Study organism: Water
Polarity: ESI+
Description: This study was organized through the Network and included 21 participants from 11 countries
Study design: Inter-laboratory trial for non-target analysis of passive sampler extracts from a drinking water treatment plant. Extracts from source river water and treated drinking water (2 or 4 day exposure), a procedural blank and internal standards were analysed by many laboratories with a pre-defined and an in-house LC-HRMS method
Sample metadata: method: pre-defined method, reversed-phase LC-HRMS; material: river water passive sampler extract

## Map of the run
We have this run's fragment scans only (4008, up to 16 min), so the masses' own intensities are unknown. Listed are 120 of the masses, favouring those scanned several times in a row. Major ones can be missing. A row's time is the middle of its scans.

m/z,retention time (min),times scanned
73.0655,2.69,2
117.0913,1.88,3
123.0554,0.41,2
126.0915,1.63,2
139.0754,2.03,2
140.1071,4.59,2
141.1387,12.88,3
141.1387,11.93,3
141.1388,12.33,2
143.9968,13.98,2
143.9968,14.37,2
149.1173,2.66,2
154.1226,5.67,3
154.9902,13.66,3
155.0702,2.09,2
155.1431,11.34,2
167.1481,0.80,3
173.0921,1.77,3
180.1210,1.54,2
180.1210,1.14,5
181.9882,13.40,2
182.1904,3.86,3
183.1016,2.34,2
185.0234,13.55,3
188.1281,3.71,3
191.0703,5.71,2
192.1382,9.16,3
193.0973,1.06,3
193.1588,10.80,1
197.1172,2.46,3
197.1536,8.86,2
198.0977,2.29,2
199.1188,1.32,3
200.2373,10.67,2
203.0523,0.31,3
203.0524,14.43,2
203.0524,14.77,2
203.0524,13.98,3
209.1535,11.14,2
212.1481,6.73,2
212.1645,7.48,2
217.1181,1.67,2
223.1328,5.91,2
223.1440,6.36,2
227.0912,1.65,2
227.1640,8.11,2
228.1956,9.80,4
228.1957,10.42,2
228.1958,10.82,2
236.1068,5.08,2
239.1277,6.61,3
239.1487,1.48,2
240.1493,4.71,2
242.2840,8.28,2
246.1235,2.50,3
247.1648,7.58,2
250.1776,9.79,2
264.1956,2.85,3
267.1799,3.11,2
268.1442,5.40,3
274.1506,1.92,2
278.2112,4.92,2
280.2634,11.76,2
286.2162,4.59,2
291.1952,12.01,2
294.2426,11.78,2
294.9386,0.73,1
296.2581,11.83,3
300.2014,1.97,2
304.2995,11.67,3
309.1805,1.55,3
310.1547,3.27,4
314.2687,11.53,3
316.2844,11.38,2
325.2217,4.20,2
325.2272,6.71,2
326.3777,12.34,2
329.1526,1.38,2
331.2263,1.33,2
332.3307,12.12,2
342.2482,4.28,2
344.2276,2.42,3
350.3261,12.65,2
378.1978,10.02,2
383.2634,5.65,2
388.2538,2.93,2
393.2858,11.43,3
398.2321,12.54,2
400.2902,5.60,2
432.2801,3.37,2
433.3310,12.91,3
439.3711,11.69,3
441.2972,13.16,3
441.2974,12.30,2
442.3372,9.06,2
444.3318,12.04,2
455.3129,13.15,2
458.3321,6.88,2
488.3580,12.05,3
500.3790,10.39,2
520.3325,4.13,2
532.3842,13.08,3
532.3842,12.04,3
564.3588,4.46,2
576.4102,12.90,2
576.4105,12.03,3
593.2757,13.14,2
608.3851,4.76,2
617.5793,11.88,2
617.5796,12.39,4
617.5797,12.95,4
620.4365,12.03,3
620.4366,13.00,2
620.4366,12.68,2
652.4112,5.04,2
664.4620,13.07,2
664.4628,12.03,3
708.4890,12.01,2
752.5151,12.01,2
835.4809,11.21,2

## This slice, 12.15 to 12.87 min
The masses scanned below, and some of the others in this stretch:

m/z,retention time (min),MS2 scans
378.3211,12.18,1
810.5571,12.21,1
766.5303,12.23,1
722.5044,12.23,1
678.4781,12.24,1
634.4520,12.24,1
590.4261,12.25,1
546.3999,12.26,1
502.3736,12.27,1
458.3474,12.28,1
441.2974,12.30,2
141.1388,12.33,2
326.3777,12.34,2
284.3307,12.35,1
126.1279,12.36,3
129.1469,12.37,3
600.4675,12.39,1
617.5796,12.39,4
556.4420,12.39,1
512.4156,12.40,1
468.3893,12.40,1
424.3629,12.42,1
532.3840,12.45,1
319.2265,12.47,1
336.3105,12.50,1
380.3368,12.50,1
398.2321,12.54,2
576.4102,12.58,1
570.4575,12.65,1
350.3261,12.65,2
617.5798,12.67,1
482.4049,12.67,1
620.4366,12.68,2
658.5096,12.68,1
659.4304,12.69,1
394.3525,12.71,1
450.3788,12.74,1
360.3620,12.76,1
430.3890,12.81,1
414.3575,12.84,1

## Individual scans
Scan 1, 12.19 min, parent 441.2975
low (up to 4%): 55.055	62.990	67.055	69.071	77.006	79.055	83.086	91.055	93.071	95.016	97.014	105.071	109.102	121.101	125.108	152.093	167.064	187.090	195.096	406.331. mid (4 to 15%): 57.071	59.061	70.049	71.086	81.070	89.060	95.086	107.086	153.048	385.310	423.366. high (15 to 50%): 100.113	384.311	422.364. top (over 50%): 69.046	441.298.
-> Composition C26H42NaO4+; not identified further. This ion alone may not settle the call.

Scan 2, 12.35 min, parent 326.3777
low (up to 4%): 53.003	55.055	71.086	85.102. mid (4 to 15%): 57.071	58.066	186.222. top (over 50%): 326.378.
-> [M]+ of C22H48N: Didecyl-dimethylammonium, CCCCCCCCCC[N+](C)(C)CCCCCCCCCC, or an isomer much like it. Class: Organonitrogen compounds.
Peak assignments:
- 55.055: C4H7+
- 57.071: C4H9+
- 58.066: C3H8N+
- 71.086: C5H11+
- 85.102: C6H13+
- 186.222: C12H28N+
- 326.378: C22H48N+ (precursor)

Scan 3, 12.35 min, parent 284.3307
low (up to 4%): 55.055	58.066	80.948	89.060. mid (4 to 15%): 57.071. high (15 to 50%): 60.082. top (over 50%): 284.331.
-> [M]+ of C19H42N; probably cetrimonium, CCCCCCCCCCCCCCCC[N+](C)(C)C or a near isomer. Class: Organonitrogen compounds.
Peak assignments:
- 55.055: C4H7+
- 57.071: C4H9+
- 58.066: C3H8N+
- 60.082: C3H10N+
- 284.331: C19H42N+ (precursor)

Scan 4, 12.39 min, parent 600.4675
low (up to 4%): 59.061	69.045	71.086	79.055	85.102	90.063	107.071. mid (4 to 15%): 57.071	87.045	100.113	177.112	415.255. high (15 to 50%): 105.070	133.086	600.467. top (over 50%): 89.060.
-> [M+NH4]+ of C30H62O10; probably Polidocanol, CCCCCCCCCCCCOCCOCCOCCOCCOCCOCCOCCOCCOCCO or a near isomer.
Peak assignments:
- 57.071: C4H9+
- 87.045: C4H7O2+
- 89.060: C4H9O2+
- 105.070: C8H9+
- 133.086: C6H13O3+
- 177.112: C8H17O4+
- 415.255: C18H39O10+
- 600.467: C30H66NO10+ (precursor)

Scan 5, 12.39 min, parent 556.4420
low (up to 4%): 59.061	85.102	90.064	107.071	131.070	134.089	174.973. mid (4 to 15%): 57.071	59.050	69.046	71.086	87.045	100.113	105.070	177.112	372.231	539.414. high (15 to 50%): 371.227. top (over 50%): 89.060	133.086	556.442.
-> [M+NH4]+ of C28H58O9; probably Octaethylene glycol monododecyl ether, CCCCCCCCCCCCOCCOCCOCCOCCOCCOCCOCCOCCO or a near isomer.
Peak assignments:
- 57.071: C4H9+
- 59.050: C3H7O+
- 71.086: C5H11+
- 87.045: C4H7O2+
- 89.060: C4H9O2+
- 105.070: C8H9+
- 133.086: C6H13O3+
- 177.112: C8H17O4+
- 556.442: C28H62NO9+ (precursor)

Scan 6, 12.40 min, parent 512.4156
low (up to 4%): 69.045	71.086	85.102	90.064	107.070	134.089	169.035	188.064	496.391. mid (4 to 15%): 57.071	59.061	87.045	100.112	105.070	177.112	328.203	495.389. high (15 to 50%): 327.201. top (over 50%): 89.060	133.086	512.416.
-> Ion C26H58NO8+, likely [M+NH4]+ of C26H54O8; structure open.
Peak assignments:
- 57.071: C4H9+
- 87.045: C4H7O2+
- 89.060: C4H9O2+
- 105.070: C8H9+
- 133.086: C6H13O3+
- 177.112: C8H17O4+
- 495.389: C26H55O8+ loss of NH3
- 512.416: C26H58NO8+ (precursor)

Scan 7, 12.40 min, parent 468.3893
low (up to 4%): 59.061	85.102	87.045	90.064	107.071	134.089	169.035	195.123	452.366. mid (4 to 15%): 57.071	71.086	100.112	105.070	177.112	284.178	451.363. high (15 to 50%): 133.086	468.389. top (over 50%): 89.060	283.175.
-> Ion C24H54NO7+, likely [M+NH4]+ of C24H50O7; structure open.
Peak assignments:
- 57.071: C4H9+
- 71.086: C5H11+
- 105.070: C8H9+
- 283.175: C12H27O7+
- 451.363: C24H51O7+ loss of NH3
- 468.389: C24H54NO7+ (precursor)
Chance of each structure for C24H50O7 [M+NH4]+:
- Hexaethylene glycol monododecyl ether, CCCCCCCCCCCCOCCOCCOCCOCCOCCOCCO (0.19)
- CCCCCCCCCCC(C)OCCOCCOCCOCCOCCOCCO (in silico) (0.06)
- CCCCCCCC(CCCC)OCCOCCOCCOCCOCCOCCO (0.06)
- CCCCCCCCCC(CC)OCCOCCOCCOCCOCCOCCO (in silico) (0.03)
- not listed (0.66)

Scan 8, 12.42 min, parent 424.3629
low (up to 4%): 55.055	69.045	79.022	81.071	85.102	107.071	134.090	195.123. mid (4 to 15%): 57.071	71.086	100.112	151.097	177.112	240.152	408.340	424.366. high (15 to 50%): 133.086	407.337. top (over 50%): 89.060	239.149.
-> [M+NH4]+ of C22H46O6; probably Laureth-5, CCCCCCCCCCCCOCCOCCOCCOCCOCCO or a near isomer.
Peak assignments:
- 57.071: C4H9+
- 71.086: C5H11+
- 151.097: C6H15O4+
- 239.149: C10H23O6+
- 407.337: C22H47O6+ loss of NH3
- 424.366: C22H50NO6+ (precursor)
Chance of each structure for C22H46O6 [M+NH4]+:
- Laureth-5, CCCCCCCCCCCCOCCOCCOCCOCCOCCO (0.48)
- CCCCCCCCCCC(C)OCCOCCOCCOCCOCCO (0.17)
- CCCCCCCCCC(CC)OCCOCCOCCOCCOCCO (0.09)
- CCCCCCCC(CCCC)OCCOCCOCCOCCOCCO (0.04)
- not listed (0.22)

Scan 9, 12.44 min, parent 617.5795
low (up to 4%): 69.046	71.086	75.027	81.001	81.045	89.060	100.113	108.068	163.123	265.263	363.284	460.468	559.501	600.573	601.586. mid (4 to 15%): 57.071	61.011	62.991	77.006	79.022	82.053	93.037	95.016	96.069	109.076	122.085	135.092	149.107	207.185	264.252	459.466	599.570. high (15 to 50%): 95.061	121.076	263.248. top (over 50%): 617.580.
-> Precursor loses H2O to 599.570. Fragments with one fitting formula: 163.123 C10H15N2+, 149.107 C9H13N2+, 135.092 C8H11N2+, 121.076 C7H9N2+, 109.076 C6H9N2+, 100.113 C6H14N+, 95.061 C5H7N2+, 89.060 C4H9O2+, 81.045 C4H5N2+. No confident formula. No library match.

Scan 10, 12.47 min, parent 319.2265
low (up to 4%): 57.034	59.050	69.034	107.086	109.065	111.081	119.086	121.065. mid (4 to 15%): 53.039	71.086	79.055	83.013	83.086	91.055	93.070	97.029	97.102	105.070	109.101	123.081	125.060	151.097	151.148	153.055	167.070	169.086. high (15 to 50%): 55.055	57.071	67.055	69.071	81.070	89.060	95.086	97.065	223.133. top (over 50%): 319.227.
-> Ion C20H31O3+, likely [M+H]+ of C20H30O3; structure open.
Peak assignments:
- 53.039: C4H5+
- 55.055: C4H7+
- 57.034: C3H5O+
- 57.071: C4H9+
- 59.050: C3H7O+
- 67.055: C5H7+
- 69.034: C4H5O+
- 69.071: C5H9+
- 71.086: C5H11+
- 79.055: C6H7+
- 81.070: C6H9+
- 83.013: C4H3O2+
- 83.086: C6H11+
- 91.055: C7H7+
- 93.070: C7H9+
- 95.086: C7H11+
- 97.029: C5H5O2+
- 97.065: C6H9O+
- 97.102: C7H13+
- 105.070: C8H9+
- 107.086: C8H11+
- 109.065: C7H9O+
- 109.101: C8H13+
- 111.081: C7H11O+
- 119.086: C9H11+
- 121.065: C8H9O+
- 123.081: C8H11O+
- 125.060: C7H9O2+
- 151.148: C11H19+
- 153.055: C8H9O3+
- 167.070: C9H11O3+
- 169.086: C9H13O3+
- 223.133: C13H19O3+ loss of C7H12
- 319.227: C20H31O3+ (precursor)
Chance of each structure for C20H30O3 [M+H]+:
- CCCc1c(CC=C(C)CC=CC(C)(C)C)oc(=O)c(C)c1O (0.05)
- CCC(C)C=C(C)C=C(C)CC(C)c1oc(=O)c(C)c(O)c1C (in silico) (0.05)
- not listed (0.90)

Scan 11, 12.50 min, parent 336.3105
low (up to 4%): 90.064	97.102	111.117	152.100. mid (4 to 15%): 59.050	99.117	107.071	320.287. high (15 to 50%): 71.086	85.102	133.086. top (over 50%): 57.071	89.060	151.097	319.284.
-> [M+NH4]+ of C18H38O4; probably Triethylene Glycol Monododecyl Ether, CCCCCCCCCCCCOCCOCCOCCO or a near isomer.
Peak assignments:
- 57.071: C4H9+
- 59.050: C3H7O+
- 71.086: C5H11+
- 85.102: C6H13+
- 99.117: C7H15+
- 107.071: C4H11O3+
- 151.097: C6H15O4+

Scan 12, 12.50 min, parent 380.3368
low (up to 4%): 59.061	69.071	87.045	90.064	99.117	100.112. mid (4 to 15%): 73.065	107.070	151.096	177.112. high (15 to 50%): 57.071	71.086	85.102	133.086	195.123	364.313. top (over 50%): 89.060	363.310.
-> [M+NH4]+ of C20H42O5; probably 3,6,9,12-Tetraoxatetracosan-1-ol, CCCCCCCCCCCCOCCOCCOCCOCCO or a near isomer.
Peak assignments:
- 57.071: C4H9+
- 71.086: C5H11+
- 73.065: C4H9O+
- 85.102: C6H13+
- 107.070: C4H11O3+
- 151.096: C6H15O4+
- 195.123: C8H19O5+

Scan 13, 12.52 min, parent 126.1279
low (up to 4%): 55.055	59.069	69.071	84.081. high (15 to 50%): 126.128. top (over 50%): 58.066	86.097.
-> Best ion formula, uncertain: C8H16N+.
Peak assignments:
- 58.066: C3H8N+ loss of C5H8
- 86.097: C5H12N+ loss of C3H4
- 126.128: C8H16N+ (precursor)

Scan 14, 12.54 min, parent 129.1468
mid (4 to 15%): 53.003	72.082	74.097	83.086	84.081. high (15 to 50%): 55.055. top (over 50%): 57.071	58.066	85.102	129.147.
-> No confident formula. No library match.

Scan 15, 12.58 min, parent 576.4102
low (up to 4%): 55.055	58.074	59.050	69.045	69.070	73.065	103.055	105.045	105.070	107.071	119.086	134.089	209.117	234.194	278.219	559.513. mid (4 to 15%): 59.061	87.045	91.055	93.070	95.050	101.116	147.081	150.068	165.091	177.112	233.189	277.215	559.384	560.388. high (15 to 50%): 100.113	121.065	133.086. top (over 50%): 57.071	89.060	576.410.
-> Composition C30H58NO9+; not identified further. Class: Benzene and substituted derivatives.
Peak assignments:
- 57.071: C4H9+
- 87.045: C4H7O2+
- 89.060: C4H9O2+
- 91.055: C7H7+
- 93.070: C7H9+
- 95.050: C6H7O+
- 105.070: C8H9+
- 119.086: C9H11+
- 121.065: C8H9O+
- 133.086: C6H13O3+
- 147.081: C10H11O+
- 165.091: C10H13O2+
- 177.112: C8H17O4+
- 209.117: C12H17O3+
- 559.384: C30H55O9+ loss of NH3
- 576.410: C30H58NO9+ (precursor)

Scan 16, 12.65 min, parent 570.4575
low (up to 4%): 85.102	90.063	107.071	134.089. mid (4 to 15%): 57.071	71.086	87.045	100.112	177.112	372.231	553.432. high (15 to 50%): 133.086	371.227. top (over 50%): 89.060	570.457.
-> Ion C29H64NO9+, likely [M+NH4]+ of C29H60O9; structure open. Class: Organooxygen compounds.
Peak assignments:
- 57.071: C4H9+
- 71.086: C5H11+
- 87.045: C4H7O2+
- 89.060: C4H9O2+
- 133.086: C6H13O3+
- 177.112: C8H17O4+
- 553.432: C29H61O9+ loss of NH3
- 570.457: C29H64NO9+ (precursor)
Chance of each structure for C29H60O9 [M+NH4]+:
- CCCCCCCCCCCC(C)OCCOCCOCCOCCOCCOCCOCCOCCO (0.26)
- CCCCCCCCCCCCCOCCOCCOCCOCCOCCOCCOCCOCCO (0.14)
- CCCCCCCCCCC(CC)OCCOCCOCCOCCOCCOCCOCCOCCO (in silico) (0.04)
- CCCCCCC(CCCCCC)OCCOCCOCCOCCOCCOCCOCCOCCO (in silico) (0.03)
- not listed (0.53)

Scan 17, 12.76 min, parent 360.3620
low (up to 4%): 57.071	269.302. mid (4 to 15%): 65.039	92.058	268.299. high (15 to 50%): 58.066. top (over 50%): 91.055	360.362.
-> [M]+ of C25H46N: Cetalkonium, CCCCCCCCCCCCCCCC[N+](C)(C)Cc1ccccc1, or an isomer much like it. Class: Benzene and substituted derivatives.
Peak assignments:
- 58.066: C3H8N+
- 65.039: C5H5+
- 91.055: C7H7+
- 360.362: C25H46N+ (precursor)

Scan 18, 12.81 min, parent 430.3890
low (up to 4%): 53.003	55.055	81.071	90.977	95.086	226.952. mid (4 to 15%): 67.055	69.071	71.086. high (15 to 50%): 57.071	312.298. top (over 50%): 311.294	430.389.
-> Composition C25H52NO4+; not identified further.

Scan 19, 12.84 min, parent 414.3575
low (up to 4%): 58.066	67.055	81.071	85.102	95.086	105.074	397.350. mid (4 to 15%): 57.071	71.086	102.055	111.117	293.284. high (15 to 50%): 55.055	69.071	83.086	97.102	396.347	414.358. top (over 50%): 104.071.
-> Composition C24H48NO4+; not identified further. Class: Carboxylic acids and derivatives.
Peak assignments:
- 55.055: C4H7+
- 57.071: C4H9+
- 69.071: C5H9+
- 71.086: C5H11+
- 83.086: C6H11+
- 97.102: C7H13+
- 102.055: C4H8NO2+
- 104.071: C4H10NO2+
- 111.117: C8H15+
- 293.284: C20H37O+
- 396.347: C24H46NO3+ loss of H2O
- 414.358: C24H48NO4+ (precursor)

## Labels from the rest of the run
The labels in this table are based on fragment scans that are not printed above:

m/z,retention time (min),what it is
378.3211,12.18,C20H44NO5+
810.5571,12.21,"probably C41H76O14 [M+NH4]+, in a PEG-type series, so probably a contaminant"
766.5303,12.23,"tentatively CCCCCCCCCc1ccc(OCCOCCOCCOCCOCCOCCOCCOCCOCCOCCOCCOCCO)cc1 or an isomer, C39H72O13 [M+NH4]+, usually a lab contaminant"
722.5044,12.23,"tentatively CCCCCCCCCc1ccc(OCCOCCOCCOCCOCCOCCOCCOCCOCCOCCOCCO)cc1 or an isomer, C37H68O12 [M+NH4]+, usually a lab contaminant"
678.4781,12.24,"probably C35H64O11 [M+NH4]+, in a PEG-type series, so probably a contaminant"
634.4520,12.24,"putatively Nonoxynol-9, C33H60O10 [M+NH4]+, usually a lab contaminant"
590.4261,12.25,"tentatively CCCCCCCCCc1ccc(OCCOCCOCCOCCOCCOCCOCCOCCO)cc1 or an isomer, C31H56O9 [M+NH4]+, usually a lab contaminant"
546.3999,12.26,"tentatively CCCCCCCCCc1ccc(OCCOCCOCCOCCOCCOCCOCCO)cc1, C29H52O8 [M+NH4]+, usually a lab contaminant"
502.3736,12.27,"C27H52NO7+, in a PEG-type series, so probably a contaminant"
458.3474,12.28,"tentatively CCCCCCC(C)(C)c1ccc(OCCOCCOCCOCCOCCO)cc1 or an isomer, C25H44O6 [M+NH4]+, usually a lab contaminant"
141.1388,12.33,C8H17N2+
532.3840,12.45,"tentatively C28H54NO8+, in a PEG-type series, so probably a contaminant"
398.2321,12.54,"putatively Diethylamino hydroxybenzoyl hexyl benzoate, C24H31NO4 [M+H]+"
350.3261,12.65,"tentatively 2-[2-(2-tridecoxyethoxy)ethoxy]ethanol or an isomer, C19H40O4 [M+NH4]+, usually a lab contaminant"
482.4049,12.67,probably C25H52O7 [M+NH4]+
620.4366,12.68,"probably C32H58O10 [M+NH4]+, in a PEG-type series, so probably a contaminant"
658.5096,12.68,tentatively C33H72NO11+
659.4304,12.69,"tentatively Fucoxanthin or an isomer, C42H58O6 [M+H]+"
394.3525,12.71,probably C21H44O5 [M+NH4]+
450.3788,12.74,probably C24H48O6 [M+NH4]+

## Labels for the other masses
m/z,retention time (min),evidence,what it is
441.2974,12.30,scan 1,probably C26H42NaO4+
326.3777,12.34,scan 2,"Didecyl-dimethylammonium or an isomer, C22H48N [M]+, usually a lab contaminant"
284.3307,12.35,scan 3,"likely cetrimonium or an isomer, C19H42N [M]+, usually a lab contaminant"
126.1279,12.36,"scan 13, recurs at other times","tentatively C8H16N+ (perhaps background, or a peak's tail)"
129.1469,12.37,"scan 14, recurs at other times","unassigned (perhaps background, or a peak's tail)"
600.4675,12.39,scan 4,"likely Polidocanol or an isomer, C30H62O10 [M+NH4]+, usually a lab contaminant"
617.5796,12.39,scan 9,unassigned
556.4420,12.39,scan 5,"likely Octaethylene glycol monododecyl ether or an isomer, C28H58O9 [M+NH4]+, usually a lab contaminant"
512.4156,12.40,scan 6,"probably C26H54O8 [M+NH4]+, in a PEG-type series, so probably a contaminant"
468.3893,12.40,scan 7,"probably C24H50O7 [M+NH4]+, in a PEG-type series, so probably a contaminant"
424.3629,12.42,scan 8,"likely Laureth-5 or an isomer, C22H46O6 [M+NH4]+, usually a lab contaminant"
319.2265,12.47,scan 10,probably C20H30O3 [M+H]+
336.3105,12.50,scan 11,"likely Triethylene Glycol Monododecyl Ether or an isomer, C18H38O4 [M+NH4]+, usually a lab contaminant"
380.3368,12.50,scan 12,"likely 3,6,9,12-Tetraoxatetracosan-1-ol or an isomer, C20H42O5 [M+NH4]+, usually a lab contaminant"
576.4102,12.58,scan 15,"C30H58NO9+, in a PEG-type series, so probably a contaminant"
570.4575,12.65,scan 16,probably C29H60O9 [M+NH4]+
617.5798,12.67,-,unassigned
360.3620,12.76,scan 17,"Cetalkonium or an isomer, C25H46N [M]+, usually a lab contaminant"
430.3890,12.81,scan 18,probably C25H52NO4+
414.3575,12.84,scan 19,C24H48NO4+